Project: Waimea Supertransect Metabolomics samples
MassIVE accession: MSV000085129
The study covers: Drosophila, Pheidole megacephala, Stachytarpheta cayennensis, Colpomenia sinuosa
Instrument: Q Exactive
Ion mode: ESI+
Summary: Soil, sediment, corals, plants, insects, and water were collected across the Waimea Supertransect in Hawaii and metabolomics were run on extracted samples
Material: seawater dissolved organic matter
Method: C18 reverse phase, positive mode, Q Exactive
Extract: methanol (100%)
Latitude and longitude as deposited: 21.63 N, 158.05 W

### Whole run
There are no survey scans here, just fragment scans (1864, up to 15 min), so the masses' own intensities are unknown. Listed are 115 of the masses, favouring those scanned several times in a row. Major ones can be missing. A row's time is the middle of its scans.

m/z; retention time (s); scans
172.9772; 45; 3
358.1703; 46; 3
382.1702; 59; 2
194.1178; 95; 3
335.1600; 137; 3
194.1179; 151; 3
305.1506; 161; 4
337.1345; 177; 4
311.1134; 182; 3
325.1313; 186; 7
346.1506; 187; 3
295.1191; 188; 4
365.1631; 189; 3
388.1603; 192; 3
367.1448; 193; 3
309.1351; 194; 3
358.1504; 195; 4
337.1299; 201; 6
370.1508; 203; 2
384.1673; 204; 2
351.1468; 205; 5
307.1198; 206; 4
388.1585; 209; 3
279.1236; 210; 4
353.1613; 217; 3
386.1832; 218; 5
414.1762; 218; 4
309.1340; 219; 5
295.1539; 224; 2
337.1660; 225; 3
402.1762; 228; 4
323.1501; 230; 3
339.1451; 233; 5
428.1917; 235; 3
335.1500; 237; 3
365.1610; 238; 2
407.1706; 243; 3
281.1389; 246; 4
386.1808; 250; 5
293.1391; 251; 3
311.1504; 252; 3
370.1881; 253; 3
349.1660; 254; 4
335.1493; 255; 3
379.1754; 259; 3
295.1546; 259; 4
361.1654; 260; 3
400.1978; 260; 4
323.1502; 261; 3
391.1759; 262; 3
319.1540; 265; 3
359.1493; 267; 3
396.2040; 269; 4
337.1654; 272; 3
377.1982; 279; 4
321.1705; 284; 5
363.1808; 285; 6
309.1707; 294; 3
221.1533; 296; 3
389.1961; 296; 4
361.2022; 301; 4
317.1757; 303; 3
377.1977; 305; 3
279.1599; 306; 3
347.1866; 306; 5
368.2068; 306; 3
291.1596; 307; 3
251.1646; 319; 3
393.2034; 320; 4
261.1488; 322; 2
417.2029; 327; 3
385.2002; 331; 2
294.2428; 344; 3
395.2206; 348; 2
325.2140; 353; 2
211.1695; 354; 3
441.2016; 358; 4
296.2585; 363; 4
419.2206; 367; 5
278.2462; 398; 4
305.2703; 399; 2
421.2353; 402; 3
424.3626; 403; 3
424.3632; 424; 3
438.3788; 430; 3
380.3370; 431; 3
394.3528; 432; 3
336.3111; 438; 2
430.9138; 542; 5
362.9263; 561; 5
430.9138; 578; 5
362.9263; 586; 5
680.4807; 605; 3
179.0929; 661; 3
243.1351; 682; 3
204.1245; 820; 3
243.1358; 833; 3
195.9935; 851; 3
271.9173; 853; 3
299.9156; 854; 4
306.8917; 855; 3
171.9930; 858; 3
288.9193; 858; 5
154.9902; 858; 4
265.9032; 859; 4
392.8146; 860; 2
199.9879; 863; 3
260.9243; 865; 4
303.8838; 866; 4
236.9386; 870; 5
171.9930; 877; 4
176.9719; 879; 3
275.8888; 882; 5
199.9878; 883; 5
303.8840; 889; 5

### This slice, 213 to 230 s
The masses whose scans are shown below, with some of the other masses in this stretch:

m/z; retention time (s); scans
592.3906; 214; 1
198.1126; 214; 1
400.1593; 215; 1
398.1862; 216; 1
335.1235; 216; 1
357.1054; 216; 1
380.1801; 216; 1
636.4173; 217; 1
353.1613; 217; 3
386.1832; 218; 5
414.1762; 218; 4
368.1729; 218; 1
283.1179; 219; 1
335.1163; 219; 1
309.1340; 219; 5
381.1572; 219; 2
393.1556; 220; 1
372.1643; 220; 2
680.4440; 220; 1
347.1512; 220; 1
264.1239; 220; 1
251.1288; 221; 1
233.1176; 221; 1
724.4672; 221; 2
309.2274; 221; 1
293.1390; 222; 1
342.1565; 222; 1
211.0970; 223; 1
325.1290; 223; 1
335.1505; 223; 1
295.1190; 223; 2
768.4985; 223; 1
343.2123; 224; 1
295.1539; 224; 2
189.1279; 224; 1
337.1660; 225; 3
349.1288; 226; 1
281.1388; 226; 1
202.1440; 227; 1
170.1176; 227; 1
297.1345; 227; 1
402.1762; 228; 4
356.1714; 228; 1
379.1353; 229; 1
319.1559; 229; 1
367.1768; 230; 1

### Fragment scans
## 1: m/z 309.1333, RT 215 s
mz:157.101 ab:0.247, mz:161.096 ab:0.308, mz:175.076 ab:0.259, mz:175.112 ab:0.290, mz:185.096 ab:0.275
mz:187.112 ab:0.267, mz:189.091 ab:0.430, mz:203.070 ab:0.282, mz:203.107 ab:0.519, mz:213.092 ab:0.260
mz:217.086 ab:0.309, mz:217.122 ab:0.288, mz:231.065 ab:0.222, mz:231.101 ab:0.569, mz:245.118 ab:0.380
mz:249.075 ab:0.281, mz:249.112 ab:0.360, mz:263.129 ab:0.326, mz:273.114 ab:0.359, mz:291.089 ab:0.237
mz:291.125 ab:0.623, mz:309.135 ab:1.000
Ion C16H21O6+, likely [M+H]+ of C16H20O6; structure open. Confidence 0.83.
Fragment ions: m/z 309.135 C16H21O6+ (precursor) | m/z 291.125 C16H19O5+ (H2O lost) | m/z 273.114 C16H17O4+ (2 H2O lost) | m/z 263.129 C15H19O4+ (CH2O2 lost) | m/z 245.118 C15H17O3+ (CH2O2 + H2O lost) | m/z 231.065 C13H11O4+ | m/z 213.092 C14H13O2+ | m/z 203.107 C13H15O2+ | m/z 189.091 C12H13O2+ | m/z 187.112 C13H15O+ | m/z 185.096 C13H13O+ | m/z 175.112 C12H15O+ | m/z 175.076 C11H11O2+ | m/z 161.096 C11H13O+ | m/z 157.101 C12H13+

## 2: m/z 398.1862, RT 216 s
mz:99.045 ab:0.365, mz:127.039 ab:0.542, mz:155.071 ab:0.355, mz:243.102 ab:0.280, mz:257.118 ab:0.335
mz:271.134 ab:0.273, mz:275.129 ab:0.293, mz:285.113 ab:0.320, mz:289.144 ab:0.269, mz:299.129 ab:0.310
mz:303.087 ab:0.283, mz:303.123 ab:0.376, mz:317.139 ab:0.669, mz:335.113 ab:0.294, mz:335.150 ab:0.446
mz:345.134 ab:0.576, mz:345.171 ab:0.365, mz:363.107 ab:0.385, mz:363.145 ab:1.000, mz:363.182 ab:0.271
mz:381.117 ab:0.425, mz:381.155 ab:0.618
Fragments with one fitting formula: 127.039 C6H7O3+, 99.045 C5H7O2+.

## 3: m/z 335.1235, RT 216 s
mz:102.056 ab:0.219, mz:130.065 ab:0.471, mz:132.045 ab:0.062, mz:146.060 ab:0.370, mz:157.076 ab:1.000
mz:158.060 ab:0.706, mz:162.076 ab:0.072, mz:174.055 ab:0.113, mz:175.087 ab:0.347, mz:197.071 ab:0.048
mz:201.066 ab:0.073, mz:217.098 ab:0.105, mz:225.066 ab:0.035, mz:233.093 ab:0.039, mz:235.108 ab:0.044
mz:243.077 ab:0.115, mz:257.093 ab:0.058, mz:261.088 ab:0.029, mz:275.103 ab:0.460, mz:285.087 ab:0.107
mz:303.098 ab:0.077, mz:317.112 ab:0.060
Reads as calcium adduct ion (CaC8H24N4O6Na+). Confidence 0.54.

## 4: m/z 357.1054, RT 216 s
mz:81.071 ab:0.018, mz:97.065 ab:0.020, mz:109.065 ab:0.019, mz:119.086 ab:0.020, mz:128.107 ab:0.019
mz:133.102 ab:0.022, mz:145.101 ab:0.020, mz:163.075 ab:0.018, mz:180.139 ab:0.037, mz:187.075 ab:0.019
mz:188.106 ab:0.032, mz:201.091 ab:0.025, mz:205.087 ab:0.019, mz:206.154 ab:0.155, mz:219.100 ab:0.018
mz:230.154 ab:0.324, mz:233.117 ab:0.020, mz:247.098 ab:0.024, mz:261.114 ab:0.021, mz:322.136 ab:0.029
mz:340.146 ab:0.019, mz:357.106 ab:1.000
The ion is C16H18N2NaO6+. Another ion of the same compound would help confirm this.

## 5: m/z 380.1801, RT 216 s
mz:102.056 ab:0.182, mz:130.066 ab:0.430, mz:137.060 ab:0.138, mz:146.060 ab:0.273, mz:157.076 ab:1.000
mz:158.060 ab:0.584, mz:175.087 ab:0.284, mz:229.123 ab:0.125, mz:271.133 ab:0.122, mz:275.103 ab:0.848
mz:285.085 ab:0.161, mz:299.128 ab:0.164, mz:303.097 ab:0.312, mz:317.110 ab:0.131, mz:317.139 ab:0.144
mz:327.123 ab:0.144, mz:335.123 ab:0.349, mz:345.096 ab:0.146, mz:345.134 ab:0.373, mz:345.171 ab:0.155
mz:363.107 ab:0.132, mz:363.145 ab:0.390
Mass differences fit C2H7N to 335.123. Fragments with one fitting formula: 157.076 C10H9N2+, 130.066 C9H8N+, 102.056 C4H8NO2+.

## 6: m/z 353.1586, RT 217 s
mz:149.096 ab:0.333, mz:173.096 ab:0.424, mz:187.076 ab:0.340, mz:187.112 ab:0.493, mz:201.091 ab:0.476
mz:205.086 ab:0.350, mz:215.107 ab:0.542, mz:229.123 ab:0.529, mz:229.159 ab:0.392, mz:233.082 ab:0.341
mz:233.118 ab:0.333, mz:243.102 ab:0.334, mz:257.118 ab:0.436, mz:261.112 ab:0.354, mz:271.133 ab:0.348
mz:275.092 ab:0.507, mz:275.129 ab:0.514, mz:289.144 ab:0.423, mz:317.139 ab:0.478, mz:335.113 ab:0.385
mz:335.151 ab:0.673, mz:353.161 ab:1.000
Ion C18H25O7+, likely [M+H]+ of C18H24O7; structure open. Confidence 0.89.
Fragment ions: m/z 353.161 C18H25O7+ (precursor) | m/z 335.151 C18H23O6+ (H2O lost) | m/z 317.139 C18H21O5+ (2 H2O lost) | m/z 289.144 C17H21O4+ (CH2O2 + H2O lost) | m/z 275.129 C16H19O4+ (C2H6O3 lost) | m/z 275.092 C15H15O5+ | m/z 271.133 C17H19O3+ | m/z 261.112 C15H17O4+ (C3H8O3 lost) | m/z 257.118 C16H17O3+ | m/z 243.102 C15H15O3+ | m/z 233.118 C14H17O3+ | m/z 233.082 C13H13O4+ | m/z 229.159 C16H21O+ | m/z 229.123 C15H17O2+ | m/z 215.107 C14H15O2+ | m/z 205.086 C12H13O3+ | m/z 201.091 C13H13O2+ | m/z 187.112 C13H15O+ | m/z 187.076 C12H11O2+ | m/z 173.096 C12H13O+ | m/z 149.096 C10H13O+

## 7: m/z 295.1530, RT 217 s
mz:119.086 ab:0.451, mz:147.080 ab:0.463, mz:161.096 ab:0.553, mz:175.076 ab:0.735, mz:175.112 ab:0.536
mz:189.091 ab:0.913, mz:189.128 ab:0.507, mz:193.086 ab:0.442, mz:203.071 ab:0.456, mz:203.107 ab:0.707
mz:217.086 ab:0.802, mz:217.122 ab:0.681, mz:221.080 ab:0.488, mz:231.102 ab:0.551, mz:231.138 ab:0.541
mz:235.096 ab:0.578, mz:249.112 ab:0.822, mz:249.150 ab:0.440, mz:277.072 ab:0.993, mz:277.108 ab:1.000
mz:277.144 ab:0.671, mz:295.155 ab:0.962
Ion C16H23O5+, likely [M+H]+ of C16H22O5; structure open. Confidence 0.73.
Fragment ions: m/z 295.155 C16H23O5+ (precursor) | m/z 277.144 C16H21O4+ (H2O lost) | m/z 249.150 C15H21O3+ (CH2O2 lost) | m/z 249.112 C14H17O4+ (C2H6O lost) | m/z 231.138 C15H19O2+ (CH2O2 + H2O lost) | m/z 231.102 C14H15O3+ | m/z 217.086 C13H13O3+ | m/z 203.107 C13H15O2+ (C3H8O3 lost) | m/z 193.086 C11H13O3+ | m/z 189.128 C13H17O+ | m/z 189.091 C12H13O2+ | m/z 175.112 C12H15O+ | m/z 175.076 C11H11O2+ | m/z 161.096 C11H13O+ | m/z 147.080 C10H11O+ | m/z 119.086 C9H11+

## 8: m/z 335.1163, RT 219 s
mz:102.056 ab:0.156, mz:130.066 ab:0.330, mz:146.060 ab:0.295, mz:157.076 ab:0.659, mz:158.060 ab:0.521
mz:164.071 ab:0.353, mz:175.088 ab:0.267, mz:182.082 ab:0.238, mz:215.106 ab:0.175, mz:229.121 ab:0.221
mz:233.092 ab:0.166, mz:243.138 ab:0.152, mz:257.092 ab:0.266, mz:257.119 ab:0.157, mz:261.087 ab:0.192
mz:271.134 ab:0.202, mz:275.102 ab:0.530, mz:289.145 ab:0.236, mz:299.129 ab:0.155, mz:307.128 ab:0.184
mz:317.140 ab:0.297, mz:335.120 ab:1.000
Fragments with one fitting formula: 157.076 C10H9N2+, 130.066 C9H8N+, 102.056 C4H8NO2+.

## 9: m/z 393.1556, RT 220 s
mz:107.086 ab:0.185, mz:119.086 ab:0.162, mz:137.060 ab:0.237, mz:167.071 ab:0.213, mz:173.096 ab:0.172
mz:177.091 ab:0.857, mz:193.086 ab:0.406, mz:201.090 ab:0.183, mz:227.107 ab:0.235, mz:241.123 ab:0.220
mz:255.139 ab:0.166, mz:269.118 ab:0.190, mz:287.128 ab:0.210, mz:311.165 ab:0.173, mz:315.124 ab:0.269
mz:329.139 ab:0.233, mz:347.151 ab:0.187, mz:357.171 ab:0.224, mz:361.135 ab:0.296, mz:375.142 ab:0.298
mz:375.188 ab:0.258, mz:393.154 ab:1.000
Ion formula probably C20H25O8+. Confidence 0.63.
Fragment ions: m/z 393.154 C20H25O8+ (precursor) | m/z 347.151 C19H23O6+ (CH2O2 lost) | m/z 329.139 C19H21O5+ (CH2O2 + H2O lost) | m/z 315.124 C18H19O5+ (C2H6O3 lost) | m/z 287.128 C17H19O4+ | m/z 269.118 C17H17O3+ | m/z 255.139 C17H19O2+ | m/z 241.123 C16H17O2+ | m/z 227.107 C15H15O2+ | m/z 193.086 C11H13O3+ | m/z 177.091 C11H13O2+ | m/z 173.096 C12H13O+ | m/z 167.071 C9H11O3+ | m/z 137.060 C8H9O2+ | m/z 119.086 C9H11+ | m/z 107.086 C8H11+

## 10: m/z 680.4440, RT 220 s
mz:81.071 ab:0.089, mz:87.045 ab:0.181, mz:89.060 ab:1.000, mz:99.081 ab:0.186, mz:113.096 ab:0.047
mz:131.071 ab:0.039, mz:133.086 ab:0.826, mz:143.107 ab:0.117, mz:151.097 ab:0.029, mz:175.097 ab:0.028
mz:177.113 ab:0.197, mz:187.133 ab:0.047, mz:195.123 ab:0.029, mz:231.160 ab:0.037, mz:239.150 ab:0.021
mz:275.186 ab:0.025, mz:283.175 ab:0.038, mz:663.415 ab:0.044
Ion C30H66NO15+, likely [M+NH4]+ of C30H62O15; structure open. Confidence 0.98. Likely class: Organooxygen compounds.
Chance of each structure for C30H62O15 [M+NH4]+: CCC(COCCOCCOCCOCCO)(COCCOCCOCCOCCO)COCCOCCOCCOCCO (in silico) (0.10) | OCCOCCOCCOCCOCCOCCOCCCCOCCOCCOCCOCCOCCOCCOCCO (0.04) | not listed (0.86)
Fragment ions: m/z 187.133 C10H19O3+ | m/z 177.113 C8H17O4+ | m/z 143.107 C8H15O2+ | m/z 133.086 C6H13O3+ | m/z 113.096 C7H13O+ | m/z 99.081 C6H11O+ | m/z 89.060 C4H9O2+ | m/z 87.045 C4H7O2+ | m/z 81.071 C6H9+

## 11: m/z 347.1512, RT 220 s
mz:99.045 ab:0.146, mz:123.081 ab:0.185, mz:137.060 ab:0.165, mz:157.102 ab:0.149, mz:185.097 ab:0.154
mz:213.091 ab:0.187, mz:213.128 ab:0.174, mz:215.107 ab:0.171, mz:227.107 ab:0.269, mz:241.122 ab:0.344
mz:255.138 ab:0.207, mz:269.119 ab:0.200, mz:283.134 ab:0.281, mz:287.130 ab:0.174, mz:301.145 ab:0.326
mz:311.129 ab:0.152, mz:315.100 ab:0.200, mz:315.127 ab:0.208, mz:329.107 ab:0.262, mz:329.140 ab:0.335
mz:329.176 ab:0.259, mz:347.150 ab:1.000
Ion C19H23O6+, likely [M+H]+ of C19H22O6; structure open. This scan alone may not settle the call. Confidence 0.70.
Fragment ions: m/z 347.150 C19H23O6+ (precursor) | m/z 329.140 C19H21O5+ (H2O lost) | m/z 311.129 C19H19O4+ (2 H2O lost) | m/z 301.145 C18H21O4+ (CH2O2 lost) | m/z 287.130 C17H19O4+ (C2H4O2 lost) | m/z 283.134 C18H19O3+ (CH2O2 + H2O lost) | m/z 269.119 C17H17O3+ (C2H6O3 lost) | m/z 255.138 C17H19O2+ (C2H4O4 lost) | m/z 241.122 C16H17O2+ | m/z 227.107 C15H15O2+ | m/z 215.107 C14H15O2+ | m/z 213.128 C15H17O+ | m/z 213.091 C14H13O2+ | m/z 185.097 C13H13O+ | m/z 157.102 C12H13+ | m/z 137.060 C8H9O2+ | m/z 123.081 C8H11O+ | m/z 99.045 C5H7O2+

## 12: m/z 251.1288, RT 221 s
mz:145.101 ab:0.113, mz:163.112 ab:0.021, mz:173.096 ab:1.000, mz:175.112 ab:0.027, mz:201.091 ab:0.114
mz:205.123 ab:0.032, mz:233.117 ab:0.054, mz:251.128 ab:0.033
Ion C14H19O4+, likely [M+H]+ of C14H18O4; structure open. Confidence 0.84.
Chance of each structure for C14H18O4 [M+H]+: COC(=O)C1=CC2CC(C)(C)CC23C(=O)OCC13 (0.10) | Flammulinolide C, CC1CC2CC(C)(C)C(=O)C2(O)C2=C1COC2=O (0.04) | not listed (0.86)
Fragment ions: m/z 251.128 C14H19O4+ (precursor) | m/z 233.117 C14H17O3+ (H2O lost) | m/z 201.091 C13H13O2+ | m/z 173.096 C12H13O+ (C2H6O3 lost) | m/z 145.101 C11H13+

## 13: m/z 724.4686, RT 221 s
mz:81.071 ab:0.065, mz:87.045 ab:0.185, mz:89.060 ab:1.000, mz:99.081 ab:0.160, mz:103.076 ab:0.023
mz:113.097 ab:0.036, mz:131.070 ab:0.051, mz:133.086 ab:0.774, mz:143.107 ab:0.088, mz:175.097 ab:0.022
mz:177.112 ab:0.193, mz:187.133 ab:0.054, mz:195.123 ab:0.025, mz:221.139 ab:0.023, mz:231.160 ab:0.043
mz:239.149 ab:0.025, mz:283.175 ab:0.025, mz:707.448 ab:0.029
Ion formula probably C32H70NO16+. Confidence 0.59.
Chance of each structure for C32H66O16 [M+NH4]+: OCCOCCOCCOCCOCCOCCOCCOCCCCOCCOCCOCCOCCOCCOCCOCCO (in silico) (0.11) | CCOCCOCCOCCOCCOCCOCCOCCOCCOCCOCCOCCOCCOCCOCCOCCO (0.04) | not listed (0.85)
Fragment ions: m/z 231.160 C12H23O4+ | m/z 187.133 C10H19O3+ | m/z 177.112 C8H17O4+ | m/z 143.107 C8H15O2+ | m/z 133.086 C6H13O3+ | m/z 131.070 C6H11O3+ | m/z 99.081 C6H11O+ | m/z 89.060 C4H9O2+ | m/z 87.045 C4H7O2+ | m/z 81.071 C6H9+

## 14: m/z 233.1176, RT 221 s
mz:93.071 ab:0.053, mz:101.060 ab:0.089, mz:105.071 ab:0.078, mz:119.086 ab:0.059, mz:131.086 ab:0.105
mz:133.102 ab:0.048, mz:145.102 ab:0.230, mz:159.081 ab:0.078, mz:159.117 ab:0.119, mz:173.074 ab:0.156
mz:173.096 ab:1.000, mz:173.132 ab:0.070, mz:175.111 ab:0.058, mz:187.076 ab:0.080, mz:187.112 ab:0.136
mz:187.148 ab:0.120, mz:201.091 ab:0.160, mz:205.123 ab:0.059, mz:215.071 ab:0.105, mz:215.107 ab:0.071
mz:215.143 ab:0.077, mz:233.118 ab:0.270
Elutes with scan 12, and the two masses fit one molecule, C14H18O4, as [M+H]+ there and [M+H-H2O]+ here. The ion is then C14H17O3+.
Fragment ions: m/z 233.118 C14H17O3+ (precursor) | m/z 215.107 C14H15O2+ (H2O lost) | m/z 205.123 C13H17O2+ (CO lost) | m/z 201.091 C13H13O2+ (CH4O lost) | m/z 187.112 C13H15O+ (CH2O2 lost) | m/z 187.076 C12H11O2+ (C2H6O lost) | m/z 173.096 C12H13O+ (C2H4O2 lost) | m/z 159.117 C12H15+ (C2H2O3 lost) | m/z 159.081 C11H11O+ (C3H6O2 lost) | m/z 145.102 C11H13+ (C3H4O3 lost) | m/z 133.102 C10H13+ | m/z 131.086 C10H11+ | m/z 119.086 C9H11+ | m/z 105.071 C8H9+ | m/z 101.060 C5H9O2+ | m/z 93.071 C7H9+

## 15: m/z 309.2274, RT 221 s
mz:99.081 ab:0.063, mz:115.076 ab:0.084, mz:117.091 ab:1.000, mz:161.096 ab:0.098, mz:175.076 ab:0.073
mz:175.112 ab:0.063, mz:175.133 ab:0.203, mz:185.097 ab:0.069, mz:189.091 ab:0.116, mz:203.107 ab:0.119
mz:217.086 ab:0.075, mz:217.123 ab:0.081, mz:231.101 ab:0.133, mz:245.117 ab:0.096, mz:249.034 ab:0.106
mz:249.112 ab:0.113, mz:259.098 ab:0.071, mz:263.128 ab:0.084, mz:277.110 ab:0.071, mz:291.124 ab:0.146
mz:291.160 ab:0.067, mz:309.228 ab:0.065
Tentatively PPG (5), CC(O)COC(C)COC(C)COC(C)COC(C)CO or a related isomer (C15H32O6, [M+H]+). Confidence 0.55.
Fragment ions: m/z 309.228 C15H33O6+ (precursor) | m/z 175.133 C9H19O3+ | m/z 161.096 C11H13O+ | m/z 117.091 C6H13O2+ | m/z 115.076 C6H11O2+ | m/z 99.081 C6H11O+

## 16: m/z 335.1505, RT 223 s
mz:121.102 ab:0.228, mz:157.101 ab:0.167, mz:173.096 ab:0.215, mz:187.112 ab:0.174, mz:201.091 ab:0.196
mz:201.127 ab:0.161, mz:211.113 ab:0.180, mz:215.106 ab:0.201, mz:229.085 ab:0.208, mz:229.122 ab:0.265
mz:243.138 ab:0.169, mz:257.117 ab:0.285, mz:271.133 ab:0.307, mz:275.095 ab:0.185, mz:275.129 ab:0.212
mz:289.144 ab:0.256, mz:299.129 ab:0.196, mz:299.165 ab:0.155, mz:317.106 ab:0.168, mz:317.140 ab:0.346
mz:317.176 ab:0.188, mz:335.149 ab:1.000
The ion is C18H23O6+. Confidence 1.00.
Fragment ions: m/z 335.149 C18H23O6+ (precursor) | m/z 317.140 C18H21O5+ (H2O lost) | m/z 299.129 C18H19O4+ (2 H2O lost) | m/z 289.144 C17H21O4+ (CH2O2 lost) | m/z 275.129 C16H19O4+ (C2H4O2 lost) | m/z 271.133 C17H19O3+ (CH2O2 + H2O lost) | m/z 243.138 C16H19O2+ (C2H4O4 lost) | m/z 211.113 C15H15O+ | m/z 201.127 C14H17O+ | m/z 201.091 C13H13O2+ | m/z 187.112 C13H15O+ | m/z 173.096 C12H13O+ | m/z 157.101 C12H13+ | m/z 121.102 C9H13+

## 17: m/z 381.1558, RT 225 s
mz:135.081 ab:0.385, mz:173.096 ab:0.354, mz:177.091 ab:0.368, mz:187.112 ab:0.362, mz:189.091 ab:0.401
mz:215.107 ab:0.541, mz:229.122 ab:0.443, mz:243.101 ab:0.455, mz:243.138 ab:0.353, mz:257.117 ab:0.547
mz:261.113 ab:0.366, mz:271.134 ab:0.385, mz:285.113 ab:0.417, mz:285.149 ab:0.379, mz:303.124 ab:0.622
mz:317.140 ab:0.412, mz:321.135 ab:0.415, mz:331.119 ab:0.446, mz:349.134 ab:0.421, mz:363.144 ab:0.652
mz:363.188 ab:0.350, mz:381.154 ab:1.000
Ion C19H25O8+, likely [M+H]+ of C19H24O8; structure open. Confidence 0.90.
Fragment ions: m/z 381.154 C19H25O8+ (precursor) | m/z 363.144 C19H23O7+ (H2O lost) | m/z 331.119 C18H19O6+ | m/z 321.135 C17H21O6+ (C2H4O2 lost) | m/z 317.140 C18H21O5+ (CH2O2 + H2O lost) | m/z 303.124 C17H19O5+ (C2H6O3 lost) | m/z 285.149 C18H21O3+ (CH4O5 lost) | m/z 285.113 C17H17O4+ | m/z 271.134 C17H19O3+ | m/z 261.113 C15H17O4+ | m/z 257.117 C16H17O3+ | m/z 243.138 C16H19O2+ | m/z 229.122 C15H17O2+ | m/z 215.107 C14H15O2+ | m/z 187.112 C13H15O+ | m/z 177.091 C11H13O2+ | m/z 135.081 C9H11O+

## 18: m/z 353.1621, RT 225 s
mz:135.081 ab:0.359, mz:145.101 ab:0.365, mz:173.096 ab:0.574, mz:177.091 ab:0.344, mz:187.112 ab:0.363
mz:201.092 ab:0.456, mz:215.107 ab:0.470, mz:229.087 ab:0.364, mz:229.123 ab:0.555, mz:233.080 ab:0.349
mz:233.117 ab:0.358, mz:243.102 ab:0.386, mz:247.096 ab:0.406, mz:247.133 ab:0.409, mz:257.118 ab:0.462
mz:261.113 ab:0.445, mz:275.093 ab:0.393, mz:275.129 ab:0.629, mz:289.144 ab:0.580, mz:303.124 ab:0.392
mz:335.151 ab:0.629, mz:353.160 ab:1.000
Ion C18H25O7+, likely [M+H]+ of C18H24O7; structure open. Confidence 0.91.
Fragment ions: m/z 353.160 C18H25O7+ (precursor) | m/z 335.151 C18H23O6+ (H2O lost) | m/z 303.124 C17H19O5+ | m/z 289.144 C17H21O4+ (CH2O2 + H2O lost) | m/z 275.129 C16H19O4+ (C2H6O3 lost) | m/z 275.093 C15H15O5+ | m/z 261.113 C15H17O4+ (C3H8O3 lost) | m/z 257.118 C16H17O3+ | m/z 247.133 C15H19O3+ | m/z 247.096 C14H15O4+ | m/z 243.102 C15H15O3+ | m/z 233.117 C14H17O3+ | m/z 229.123 C15H17O2+ | m/z 215.107 C14H15O2+ | m/z 201.092 C13H13O2+ | m/z 187.112 C13H15O+ | m/z 177.091 C11H13O2+ | m/z 173.096 C12H13O+ | m/z 145.101 C11H13+ | m/z 135.081 C9H11O+

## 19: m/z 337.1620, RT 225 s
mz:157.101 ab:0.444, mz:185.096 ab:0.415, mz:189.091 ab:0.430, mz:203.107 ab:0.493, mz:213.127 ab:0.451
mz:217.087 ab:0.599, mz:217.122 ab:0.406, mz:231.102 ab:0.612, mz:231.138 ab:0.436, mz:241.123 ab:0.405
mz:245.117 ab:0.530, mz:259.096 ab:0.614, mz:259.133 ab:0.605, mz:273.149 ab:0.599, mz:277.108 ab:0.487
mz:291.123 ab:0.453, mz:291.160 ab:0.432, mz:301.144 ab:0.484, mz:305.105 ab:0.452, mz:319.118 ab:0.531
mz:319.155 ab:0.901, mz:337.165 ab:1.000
Reads as calcium adduct ion (CaC18H30OCl+). Confidence 0.55.

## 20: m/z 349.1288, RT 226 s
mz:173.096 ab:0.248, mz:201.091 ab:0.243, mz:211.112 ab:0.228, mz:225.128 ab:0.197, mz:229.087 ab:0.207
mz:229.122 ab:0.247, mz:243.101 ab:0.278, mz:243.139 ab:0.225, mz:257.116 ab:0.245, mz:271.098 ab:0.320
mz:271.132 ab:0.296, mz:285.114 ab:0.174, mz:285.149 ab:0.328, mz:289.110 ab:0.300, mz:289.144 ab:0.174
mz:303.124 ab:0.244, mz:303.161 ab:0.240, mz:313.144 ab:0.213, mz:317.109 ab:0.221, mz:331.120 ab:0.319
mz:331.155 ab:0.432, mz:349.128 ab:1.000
The ion is C18H21O7+. Another ion of the same compound would help confirm this. Confidence 0.94.
Fragment ions: m/z 349.128 C18H21O7+ (precursor) | m/z 331.120 C18H19O6+ (H2O lost) | m/z 303.124 C17H19O5+ (CH2O2 lost) | m/z 289.110 C16H17O5+ (C2H4O2 lost) | m/z 285.114 C17H17O4+ (CH2O2 + H2O lost) | m/z 271.098 C16H15O4+ (C2H6O3 lost) | m/z 243.139 C16H19O2+ | m/z 229.087 C14H13O3+ | m/z 225.128 C16H17O+ | m/z 211.112 C15H15O+ | m/z 201.091 C13H13O2+ | m/z 173.096 C12H13O+

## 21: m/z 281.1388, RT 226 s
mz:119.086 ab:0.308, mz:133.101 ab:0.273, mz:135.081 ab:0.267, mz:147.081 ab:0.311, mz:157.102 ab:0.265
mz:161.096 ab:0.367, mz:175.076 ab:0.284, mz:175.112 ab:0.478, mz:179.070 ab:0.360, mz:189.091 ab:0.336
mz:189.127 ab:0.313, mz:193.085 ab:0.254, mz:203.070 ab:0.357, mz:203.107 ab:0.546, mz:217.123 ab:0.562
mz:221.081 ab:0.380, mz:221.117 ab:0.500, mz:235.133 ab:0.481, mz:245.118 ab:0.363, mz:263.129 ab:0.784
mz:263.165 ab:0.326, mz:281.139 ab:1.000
The ion is C15H21O5+. Confidence 1.00.
Fragment ions: m/z 281.139 C15H21O5+ (precursor) | m/z 263.129 C15H19O4+ (H2O lost) | m/z 245.118 C15H17O3+ (2 H2O lost) | m/z 235.133 C14H19O3+ (CH2O2 lost) | m/z 221.081 C12H13O4+ (C3H8O lost) | m/z 217.123 C14H17O2+ (CH2O2 + H2O lost) | m/z 203.107 C13H15O2+ (C2H6O3 lost) | m/z 189.127 C13H17O+ (C2H4O4 lost) | m/z 189.091 C12H13O2+ (C3H8O3 lost) | m/z 179.070 C10H11O3+ | m/z 175.112 C12H15O+ | m/z 175.076 C11H11O2+ | m/z 161.096 C11H13O+ | m/z 157.102 C12H13+ | m/z 147.081 C10H11O+ | m/z 135.081 C9H11O+ | m/z 133.101 C10H13+ | m/z 119.086 C9H11+

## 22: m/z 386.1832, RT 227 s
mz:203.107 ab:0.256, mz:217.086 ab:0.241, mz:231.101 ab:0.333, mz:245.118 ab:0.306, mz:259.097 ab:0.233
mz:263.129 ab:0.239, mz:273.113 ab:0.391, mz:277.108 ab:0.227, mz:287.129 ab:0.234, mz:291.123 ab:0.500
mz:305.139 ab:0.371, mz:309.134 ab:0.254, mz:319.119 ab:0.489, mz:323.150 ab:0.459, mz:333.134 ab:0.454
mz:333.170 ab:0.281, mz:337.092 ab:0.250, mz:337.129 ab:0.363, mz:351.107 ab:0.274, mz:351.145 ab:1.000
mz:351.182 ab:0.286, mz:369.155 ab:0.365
Ion C18H28NO8+, likely [M+NH4]+ of C18H24O8; structure open. Confidence 0.94.
Fragment ions: m/z 369.155 C18H25O8+ (NH3 lost) | m/z 351.145 C18H23O7+ (H2O + NH3 lost) | m/z 337.129 C17H21O7+ | m/z 333.134 C18H21O6+ (2 H2O + NH3 lost) | m/z 323.150 C17H23O6+ (CH5NO2 lost) | m/z 319.119 C17H19O6+ | m/z 309.134 C16H21O6+ (C2H7NO2 lost) | m/z 305.139 C17H21O5+ | m/z 291.123 C16H19O5+ | m/z 287.129 C17H19O4+ | m/z 277.108 C15H17O5+ | m/z 273.113 C16H17O4+ | m/z 263.129 C15H19O4+ | m/z 259.097 C15H15O4+ | m/z 245.118 C15H17O3+ | m/z 203.107 C13H15O2+

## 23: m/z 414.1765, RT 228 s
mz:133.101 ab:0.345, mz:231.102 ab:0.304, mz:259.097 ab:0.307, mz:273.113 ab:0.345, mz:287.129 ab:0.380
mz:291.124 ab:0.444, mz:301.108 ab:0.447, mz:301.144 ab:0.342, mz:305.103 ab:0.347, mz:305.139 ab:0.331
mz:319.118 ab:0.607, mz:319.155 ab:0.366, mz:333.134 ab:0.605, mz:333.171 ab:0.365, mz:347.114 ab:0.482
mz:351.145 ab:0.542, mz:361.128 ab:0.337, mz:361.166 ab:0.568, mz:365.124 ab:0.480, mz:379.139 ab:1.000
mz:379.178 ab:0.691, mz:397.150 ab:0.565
Ion C19H28NO9+, likely [M+NH4]+ of C19H24O9; structure open. Confidence 0.97.
Fragment ions: m/z 397.150 C19H25O9+ (NH3 lost) | m/z 379.139 C19H23O8+ (H2O + NH3 lost) | m/z 365.124 C18H21O8+ | m/z 361.128 C19H21O7+ (2 H2O + NH3 lost) | m/z 351.145 C18H23O7+ (CH5NO2 lost) | m/z 347.114 C18H19O7+ | m/z 333.134 C18H21O6+ | m/z 319.155 C18H23O5+ (CH5NO4 lost) | m/z 319.118 C17H19O6+ | m/z 305.139 C17H21O5+ | m/z 305.103 C16H17O6+ | m/z 301.144 C18H21O4+ | m/z 301.108 C17H17O5+ | m/z 291.124 C16H19O5+ | m/z 287.129 C17H19O4+ | m/z 273.113 C16H17O4+ | m/z 231.102 C14H15O3+ | m/z 133.101 C10H13+

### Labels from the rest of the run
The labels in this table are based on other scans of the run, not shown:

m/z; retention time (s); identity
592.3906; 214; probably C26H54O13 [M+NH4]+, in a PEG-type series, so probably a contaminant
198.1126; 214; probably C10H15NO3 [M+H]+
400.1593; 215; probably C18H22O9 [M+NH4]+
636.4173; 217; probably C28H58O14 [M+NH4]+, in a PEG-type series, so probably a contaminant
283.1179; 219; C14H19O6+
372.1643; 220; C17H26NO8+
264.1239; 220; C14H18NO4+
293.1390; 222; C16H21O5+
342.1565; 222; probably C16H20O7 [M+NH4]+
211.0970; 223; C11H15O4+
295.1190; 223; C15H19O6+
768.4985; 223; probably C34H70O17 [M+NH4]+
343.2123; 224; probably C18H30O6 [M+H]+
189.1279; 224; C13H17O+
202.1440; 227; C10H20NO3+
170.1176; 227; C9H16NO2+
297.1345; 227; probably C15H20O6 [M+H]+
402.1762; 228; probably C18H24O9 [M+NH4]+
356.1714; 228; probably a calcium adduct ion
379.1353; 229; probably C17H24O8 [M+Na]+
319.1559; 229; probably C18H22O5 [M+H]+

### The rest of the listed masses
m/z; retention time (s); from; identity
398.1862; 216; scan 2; unknown
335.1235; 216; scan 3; probably a calcium adduct ion
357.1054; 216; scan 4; probably C16H18N2NaO6+
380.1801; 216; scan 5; unknown
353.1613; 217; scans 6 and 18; probably C18H24O7 [M+H]+
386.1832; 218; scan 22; probably C18H24O8 [M+NH4]+
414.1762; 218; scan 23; probably C19H24O9 [M+NH4]+
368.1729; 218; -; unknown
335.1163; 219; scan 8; unknown
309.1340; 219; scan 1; probably C16H20O6 [M+H]+
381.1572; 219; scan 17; probably C19H24O8 [M+H]+
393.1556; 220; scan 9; tentatively C20H25O8+
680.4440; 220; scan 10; probably C30H62O15 [M+NH4]+, in a PEG-type series, so probably a contaminant
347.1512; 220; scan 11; probably C19H22O6 [M+H]+
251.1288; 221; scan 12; probably C14H18O4 [M+H]+
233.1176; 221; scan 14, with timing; probably [M+H-H2O]+ of the molecule that gives 251.1288 (C14H18O4)
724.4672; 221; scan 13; tentatively C32H70NO16+
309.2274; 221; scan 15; tentatively PPG (5) or an isomer, C15H32O6 [M+H]+, usually a lab contaminant
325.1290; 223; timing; probably [M+H]+ of the molecule that gives 342.1565 (C16H20O7)
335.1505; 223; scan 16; C18H23O6+
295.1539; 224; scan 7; probably C16H22O5 [M+H]+
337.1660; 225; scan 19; probably a calcium adduct ion
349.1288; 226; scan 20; probably C18H21O7+
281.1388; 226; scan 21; C15H21O5+
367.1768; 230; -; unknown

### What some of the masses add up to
- At 221 s, 2 masses probably come from one molecule, C14H18O4: 251.1288 [M+H]+ and 233.1176 [M+H-H2O]+.
- At 222 s, 2 masses probably come from one molecule, C16H20O7: 342.1565 [M+NH4]+ and 325.1290 [M+H]+.